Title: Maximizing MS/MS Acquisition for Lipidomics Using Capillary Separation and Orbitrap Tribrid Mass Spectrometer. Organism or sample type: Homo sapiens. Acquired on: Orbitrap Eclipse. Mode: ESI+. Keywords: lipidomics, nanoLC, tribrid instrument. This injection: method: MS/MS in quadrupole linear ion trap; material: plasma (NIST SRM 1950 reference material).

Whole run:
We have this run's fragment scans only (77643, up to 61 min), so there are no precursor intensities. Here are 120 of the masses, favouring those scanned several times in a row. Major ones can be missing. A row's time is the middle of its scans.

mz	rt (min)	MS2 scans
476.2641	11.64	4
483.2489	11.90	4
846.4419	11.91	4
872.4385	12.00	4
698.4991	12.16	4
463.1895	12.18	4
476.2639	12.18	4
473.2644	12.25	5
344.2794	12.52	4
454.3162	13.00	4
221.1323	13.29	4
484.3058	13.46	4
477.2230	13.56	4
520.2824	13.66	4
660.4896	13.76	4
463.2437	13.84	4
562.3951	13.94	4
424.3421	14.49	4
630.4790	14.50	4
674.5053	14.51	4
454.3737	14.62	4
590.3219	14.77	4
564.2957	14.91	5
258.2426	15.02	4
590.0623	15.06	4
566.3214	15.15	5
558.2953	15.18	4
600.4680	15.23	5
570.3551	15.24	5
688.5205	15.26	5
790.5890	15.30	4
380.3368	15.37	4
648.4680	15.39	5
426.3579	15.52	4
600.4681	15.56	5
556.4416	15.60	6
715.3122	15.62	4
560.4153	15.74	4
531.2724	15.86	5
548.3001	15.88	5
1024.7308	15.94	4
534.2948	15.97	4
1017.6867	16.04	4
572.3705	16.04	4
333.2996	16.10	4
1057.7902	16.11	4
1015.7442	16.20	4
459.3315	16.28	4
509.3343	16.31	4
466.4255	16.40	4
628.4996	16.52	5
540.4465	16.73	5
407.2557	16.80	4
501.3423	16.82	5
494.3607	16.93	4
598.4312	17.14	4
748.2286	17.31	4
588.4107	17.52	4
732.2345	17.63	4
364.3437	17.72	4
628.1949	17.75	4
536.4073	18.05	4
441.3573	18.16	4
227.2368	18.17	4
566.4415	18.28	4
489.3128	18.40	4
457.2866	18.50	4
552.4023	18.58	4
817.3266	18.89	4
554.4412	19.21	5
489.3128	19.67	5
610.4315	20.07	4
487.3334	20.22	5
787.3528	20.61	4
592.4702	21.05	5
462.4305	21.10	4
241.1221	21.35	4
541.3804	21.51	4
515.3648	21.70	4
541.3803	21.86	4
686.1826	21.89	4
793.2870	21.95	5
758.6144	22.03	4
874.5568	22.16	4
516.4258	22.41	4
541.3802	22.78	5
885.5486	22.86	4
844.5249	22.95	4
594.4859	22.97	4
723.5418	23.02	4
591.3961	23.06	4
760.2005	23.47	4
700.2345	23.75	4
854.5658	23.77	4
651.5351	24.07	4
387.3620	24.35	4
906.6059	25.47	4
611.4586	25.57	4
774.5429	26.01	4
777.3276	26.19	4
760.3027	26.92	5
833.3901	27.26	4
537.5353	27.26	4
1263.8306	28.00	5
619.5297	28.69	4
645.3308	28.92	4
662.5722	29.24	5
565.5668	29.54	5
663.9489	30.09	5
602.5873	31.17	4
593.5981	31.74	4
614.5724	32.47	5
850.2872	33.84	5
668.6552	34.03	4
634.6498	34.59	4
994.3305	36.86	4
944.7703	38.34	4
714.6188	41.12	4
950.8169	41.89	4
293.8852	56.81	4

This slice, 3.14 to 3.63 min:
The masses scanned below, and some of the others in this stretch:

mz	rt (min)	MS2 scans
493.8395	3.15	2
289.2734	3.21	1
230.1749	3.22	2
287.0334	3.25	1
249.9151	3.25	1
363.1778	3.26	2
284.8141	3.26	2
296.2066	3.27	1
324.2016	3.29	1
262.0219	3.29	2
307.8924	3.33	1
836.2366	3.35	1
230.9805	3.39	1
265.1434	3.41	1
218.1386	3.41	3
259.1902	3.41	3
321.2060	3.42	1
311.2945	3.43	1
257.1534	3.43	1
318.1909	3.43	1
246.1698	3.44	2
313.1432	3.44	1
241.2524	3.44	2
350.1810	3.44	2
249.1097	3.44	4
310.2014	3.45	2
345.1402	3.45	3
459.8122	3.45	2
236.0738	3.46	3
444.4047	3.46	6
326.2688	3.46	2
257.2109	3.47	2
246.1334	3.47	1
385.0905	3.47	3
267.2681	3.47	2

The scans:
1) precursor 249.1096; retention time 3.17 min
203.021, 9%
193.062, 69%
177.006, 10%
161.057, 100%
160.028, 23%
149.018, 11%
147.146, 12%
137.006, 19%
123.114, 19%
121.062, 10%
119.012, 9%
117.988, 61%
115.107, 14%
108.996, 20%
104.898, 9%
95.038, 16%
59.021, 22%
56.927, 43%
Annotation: Fragments: 161.057 C8H10NaO2+, 121.062 C6H10NaO+. Tentative composition C12H18NaO4+.

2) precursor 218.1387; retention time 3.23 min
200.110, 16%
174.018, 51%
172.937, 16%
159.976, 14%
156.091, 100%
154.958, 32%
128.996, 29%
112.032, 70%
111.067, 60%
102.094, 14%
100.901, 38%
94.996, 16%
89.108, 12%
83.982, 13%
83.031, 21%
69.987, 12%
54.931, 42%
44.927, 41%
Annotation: Tentative composition C10H20NO4+. Some main peaks are unassigned, so the spectrum may be mixed.

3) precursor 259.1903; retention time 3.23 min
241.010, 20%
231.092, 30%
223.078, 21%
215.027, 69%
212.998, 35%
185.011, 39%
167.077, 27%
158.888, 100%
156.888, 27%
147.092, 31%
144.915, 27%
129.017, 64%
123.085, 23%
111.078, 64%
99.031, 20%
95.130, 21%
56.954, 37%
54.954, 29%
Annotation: Tentative composition C14H27O4+. Some main peaks are unassigned, so the spectrum may be mixed.

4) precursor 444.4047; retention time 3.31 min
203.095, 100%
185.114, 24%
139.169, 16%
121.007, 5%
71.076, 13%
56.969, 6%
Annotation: Composition C26H54NO4+; not identified further. A better scan would help confirm this.

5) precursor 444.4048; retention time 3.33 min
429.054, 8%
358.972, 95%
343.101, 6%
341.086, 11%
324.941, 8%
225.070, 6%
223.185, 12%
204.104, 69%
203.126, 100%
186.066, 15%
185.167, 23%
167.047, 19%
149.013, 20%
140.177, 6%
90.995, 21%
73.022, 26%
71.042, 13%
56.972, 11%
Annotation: Tentative composition C26H54NO4+. Some main peaks are unassigned, so the spectrum may be mixed.

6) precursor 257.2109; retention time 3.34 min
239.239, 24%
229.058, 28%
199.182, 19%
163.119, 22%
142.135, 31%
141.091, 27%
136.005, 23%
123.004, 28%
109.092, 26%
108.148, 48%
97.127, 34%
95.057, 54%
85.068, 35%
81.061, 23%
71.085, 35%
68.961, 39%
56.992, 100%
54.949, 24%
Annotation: No annotation.

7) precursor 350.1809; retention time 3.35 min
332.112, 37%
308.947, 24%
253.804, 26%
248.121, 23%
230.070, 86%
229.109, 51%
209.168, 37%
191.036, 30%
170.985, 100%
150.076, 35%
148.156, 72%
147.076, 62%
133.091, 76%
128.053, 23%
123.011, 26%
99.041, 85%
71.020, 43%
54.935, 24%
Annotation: No confident match or formula.

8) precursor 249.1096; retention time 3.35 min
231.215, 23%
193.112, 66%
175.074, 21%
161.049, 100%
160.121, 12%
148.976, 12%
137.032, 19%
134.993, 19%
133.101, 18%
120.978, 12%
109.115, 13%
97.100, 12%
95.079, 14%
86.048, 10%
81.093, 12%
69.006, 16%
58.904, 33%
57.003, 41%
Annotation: Tentative composition C12H18NaO4+. A better scan would help confirm this. Some main peaks are unassigned, so the spectrum may be mixed.

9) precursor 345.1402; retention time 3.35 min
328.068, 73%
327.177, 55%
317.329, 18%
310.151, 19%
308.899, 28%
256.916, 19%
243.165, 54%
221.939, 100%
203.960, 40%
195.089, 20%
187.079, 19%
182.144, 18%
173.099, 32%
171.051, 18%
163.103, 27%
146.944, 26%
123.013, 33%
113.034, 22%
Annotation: No annotation.

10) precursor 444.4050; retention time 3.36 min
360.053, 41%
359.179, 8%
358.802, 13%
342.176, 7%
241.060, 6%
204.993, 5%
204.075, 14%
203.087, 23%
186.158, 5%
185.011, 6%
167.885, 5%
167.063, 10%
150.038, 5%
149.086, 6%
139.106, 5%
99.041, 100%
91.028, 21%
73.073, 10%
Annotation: Composition C26H54NO4+; not identified further. A better scan would help confirm this. Some main peaks are unassigned, so the spectrum may be mixed.

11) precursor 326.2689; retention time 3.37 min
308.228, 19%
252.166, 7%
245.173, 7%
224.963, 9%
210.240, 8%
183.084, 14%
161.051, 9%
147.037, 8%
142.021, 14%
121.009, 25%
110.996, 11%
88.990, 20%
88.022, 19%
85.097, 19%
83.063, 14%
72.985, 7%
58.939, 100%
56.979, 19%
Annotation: Tentative composition C19H36NO3+. Some main peaks are unassigned, so the spectrum may be mixed.

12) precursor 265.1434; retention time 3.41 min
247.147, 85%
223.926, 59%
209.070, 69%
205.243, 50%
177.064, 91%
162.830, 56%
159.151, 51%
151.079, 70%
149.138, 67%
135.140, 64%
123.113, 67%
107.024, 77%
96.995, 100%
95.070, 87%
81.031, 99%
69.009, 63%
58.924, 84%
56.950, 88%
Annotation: Tentative composition C15H21O4+. Some main peaks are unassigned, so the spectrum may be mixed.

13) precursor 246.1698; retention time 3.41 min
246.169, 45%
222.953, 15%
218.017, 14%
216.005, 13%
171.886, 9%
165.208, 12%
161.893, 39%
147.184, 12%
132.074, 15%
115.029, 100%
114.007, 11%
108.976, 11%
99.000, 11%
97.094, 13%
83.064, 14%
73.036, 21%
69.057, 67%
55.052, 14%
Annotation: Tentative composition C12H24NO4+. A better scan would help confirm this. Some main peaks are unassigned, so the spectrum may be mixed.

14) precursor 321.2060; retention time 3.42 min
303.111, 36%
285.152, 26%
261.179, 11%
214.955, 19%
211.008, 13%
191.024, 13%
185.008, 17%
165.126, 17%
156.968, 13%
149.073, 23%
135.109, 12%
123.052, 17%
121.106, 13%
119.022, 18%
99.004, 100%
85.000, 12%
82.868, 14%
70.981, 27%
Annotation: Tentative composition C19H29O4+. Some main peaks are unassigned, so the spectrum may be mixed.

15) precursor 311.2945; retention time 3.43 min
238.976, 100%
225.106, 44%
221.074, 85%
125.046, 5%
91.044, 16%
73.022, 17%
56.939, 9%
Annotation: Tentative composition C20H39O2+. Some main peaks are unassigned, so the spectrum may be mixed.

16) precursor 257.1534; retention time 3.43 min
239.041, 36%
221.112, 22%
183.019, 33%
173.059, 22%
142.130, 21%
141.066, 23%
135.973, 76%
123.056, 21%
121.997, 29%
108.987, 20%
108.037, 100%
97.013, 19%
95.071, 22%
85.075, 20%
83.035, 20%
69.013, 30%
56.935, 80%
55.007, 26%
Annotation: No confident match or formula.

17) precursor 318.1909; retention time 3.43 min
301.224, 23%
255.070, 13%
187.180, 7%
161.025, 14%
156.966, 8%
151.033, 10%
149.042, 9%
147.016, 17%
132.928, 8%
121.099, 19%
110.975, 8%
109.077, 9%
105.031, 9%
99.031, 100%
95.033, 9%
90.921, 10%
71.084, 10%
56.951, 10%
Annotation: Tentative formulas, best first: C15H28NO6+, score 0.09.

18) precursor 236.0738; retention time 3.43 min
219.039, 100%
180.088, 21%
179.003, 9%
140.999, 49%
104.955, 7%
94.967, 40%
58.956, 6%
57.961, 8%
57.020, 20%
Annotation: Composition C12H14NO2S+; not identified further. A better scan would help confirm this. Some main peaks are unassigned, so the spectrum may be mixed.

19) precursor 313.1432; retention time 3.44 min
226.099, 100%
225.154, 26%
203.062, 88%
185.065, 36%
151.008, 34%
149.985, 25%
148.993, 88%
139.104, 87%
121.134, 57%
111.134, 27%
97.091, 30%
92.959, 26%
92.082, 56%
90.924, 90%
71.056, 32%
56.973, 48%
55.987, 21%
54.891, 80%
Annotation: Not annotated.

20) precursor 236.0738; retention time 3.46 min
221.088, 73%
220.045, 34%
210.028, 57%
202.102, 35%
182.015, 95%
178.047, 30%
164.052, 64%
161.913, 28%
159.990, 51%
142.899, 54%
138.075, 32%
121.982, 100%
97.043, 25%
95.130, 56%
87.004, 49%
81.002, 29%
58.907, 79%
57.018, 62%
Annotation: Tentative composition C12H14NO2S+. Some main peaks are unassigned, so the spectrum may be mixed.

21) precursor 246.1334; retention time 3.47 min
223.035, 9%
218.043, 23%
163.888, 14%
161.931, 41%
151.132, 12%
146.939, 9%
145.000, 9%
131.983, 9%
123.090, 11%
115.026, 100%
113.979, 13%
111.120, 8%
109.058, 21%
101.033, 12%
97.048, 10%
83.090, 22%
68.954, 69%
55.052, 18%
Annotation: No confident match or formula.

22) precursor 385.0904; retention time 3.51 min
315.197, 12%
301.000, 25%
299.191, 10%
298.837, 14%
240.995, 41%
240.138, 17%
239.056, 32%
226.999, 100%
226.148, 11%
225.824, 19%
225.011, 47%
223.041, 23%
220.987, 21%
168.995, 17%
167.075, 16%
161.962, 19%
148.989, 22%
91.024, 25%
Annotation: Likely siloxane background ion. A better scan would help confirm this. (p = 0.93)

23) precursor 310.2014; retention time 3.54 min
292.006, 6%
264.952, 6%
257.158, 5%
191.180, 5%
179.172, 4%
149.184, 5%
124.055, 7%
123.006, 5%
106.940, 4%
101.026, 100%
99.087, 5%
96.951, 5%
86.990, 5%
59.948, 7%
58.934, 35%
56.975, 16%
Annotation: Composition C17H28NO4+; not identified further. (p = 0.91)

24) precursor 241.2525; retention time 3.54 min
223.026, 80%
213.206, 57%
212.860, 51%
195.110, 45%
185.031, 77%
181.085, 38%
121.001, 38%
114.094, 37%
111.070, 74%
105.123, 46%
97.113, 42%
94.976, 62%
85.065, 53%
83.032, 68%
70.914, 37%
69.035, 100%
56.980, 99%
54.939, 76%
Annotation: Tentative composition C16H33O+. Some main peaks are unassigned, so the spectrum may be mixed.

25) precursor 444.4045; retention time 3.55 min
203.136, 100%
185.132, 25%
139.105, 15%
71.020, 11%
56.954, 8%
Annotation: Tentative composition C26H54NO4+. A better scan would help confirm this. Some main peaks are unassigned, so the spectrum may be mixed.

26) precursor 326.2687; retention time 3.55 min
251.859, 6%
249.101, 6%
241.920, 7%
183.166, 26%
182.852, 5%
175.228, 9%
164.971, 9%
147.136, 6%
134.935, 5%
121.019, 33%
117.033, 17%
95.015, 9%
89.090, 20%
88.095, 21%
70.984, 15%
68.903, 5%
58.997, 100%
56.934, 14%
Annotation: Tentative composition C19H36NO3+. A better scan would help confirm this. Some main peaks are unassigned, so the spectrum may be mixed.

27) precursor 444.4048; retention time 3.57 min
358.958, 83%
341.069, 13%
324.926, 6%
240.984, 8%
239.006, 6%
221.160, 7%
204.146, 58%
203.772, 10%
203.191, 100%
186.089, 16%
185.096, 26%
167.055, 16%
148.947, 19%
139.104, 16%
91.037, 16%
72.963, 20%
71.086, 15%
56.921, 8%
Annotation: Tentative composition C26H54NO4+. A better scan would help confirm this. Some main peaks are unassigned, so the spectrum may be mixed.

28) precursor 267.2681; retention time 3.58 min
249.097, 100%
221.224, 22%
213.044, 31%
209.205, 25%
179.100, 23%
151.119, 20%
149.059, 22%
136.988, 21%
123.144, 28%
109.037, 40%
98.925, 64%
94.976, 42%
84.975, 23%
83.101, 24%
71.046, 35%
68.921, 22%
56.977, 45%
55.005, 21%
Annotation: Not annotated.

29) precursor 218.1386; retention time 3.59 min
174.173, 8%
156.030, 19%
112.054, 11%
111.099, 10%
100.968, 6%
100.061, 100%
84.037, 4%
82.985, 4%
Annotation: Tentative composition C10H20NO4+.

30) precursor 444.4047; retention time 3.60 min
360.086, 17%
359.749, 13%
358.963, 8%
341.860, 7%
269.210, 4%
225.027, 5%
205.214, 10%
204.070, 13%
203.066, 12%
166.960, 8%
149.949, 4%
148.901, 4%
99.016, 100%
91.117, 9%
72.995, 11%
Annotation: Tentative composition C26H54NO4+. Some main peaks are unassigned, so the spectrum may be mixed.

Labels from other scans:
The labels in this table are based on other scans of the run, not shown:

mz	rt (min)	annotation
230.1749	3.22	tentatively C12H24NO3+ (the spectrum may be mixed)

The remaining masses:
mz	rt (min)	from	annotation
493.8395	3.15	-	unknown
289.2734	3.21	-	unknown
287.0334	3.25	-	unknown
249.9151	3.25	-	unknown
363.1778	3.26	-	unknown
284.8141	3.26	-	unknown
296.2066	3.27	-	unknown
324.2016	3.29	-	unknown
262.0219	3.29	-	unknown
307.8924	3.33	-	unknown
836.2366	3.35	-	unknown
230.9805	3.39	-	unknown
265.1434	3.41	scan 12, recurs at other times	tentatively C15H21O4+ (the spectrum may be mixed) (perhaps background, or a peak's tail)
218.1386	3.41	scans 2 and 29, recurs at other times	tentatively C10H20NO4+ (the spectrum may be mixed) (perhaps background, or a peak's tail)
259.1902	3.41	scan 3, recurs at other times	tentatively C14H27O4+ (the spectrum may be mixed) (perhaps background, or a peak's tail)
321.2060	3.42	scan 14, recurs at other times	tentatively C19H29O4+ (the spectrum may be mixed) (perhaps background, or a peak's tail)
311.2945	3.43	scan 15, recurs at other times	tentatively C20H39O2+ (the spectrum may be mixed) (perhaps background, or a peak's tail)
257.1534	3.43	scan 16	unknown
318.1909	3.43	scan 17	unknown
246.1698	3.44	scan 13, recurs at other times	tentatively C12H24NO4+ (the spectrum may be mixed) (perhaps background, or a peak's tail)
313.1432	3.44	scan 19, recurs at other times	unknown (perhaps background, or a peak's tail)
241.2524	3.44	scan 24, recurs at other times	tentatively C16H33O+ (the spectrum may be mixed) (perhaps background, or a peak's tail)
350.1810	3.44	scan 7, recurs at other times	unknown (perhaps background, or a peak's tail)
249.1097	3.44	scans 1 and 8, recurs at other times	tentatively C12H18NaO4+ (perhaps background, or a peak's tail)
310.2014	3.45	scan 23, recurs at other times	C17H28NO4+ (perhaps background, or a peak's tail)
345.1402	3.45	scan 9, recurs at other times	unknown (perhaps background, or a peak's tail)
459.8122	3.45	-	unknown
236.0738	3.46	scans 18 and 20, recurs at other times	probably C12H14NO2S+ (the spectrum may be mixed) (perhaps background, or a peak's tail)
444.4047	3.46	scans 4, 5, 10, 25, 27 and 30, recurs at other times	probably C26H54NO4+ (perhaps background, or a peak's tail)
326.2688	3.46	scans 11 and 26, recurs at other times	tentatively C19H36NO3+ (the spectrum may be mixed) (perhaps background, or a peak's tail)
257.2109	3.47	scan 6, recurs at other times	unknown (perhaps background, or a peak's tail)
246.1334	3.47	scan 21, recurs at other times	unknown (perhaps background, or a peak's tail)
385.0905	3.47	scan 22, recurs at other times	probably a siloxane background ion (perhaps background, or a peak's tail)
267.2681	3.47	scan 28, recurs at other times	unknown (perhaps background, or a peak's tail)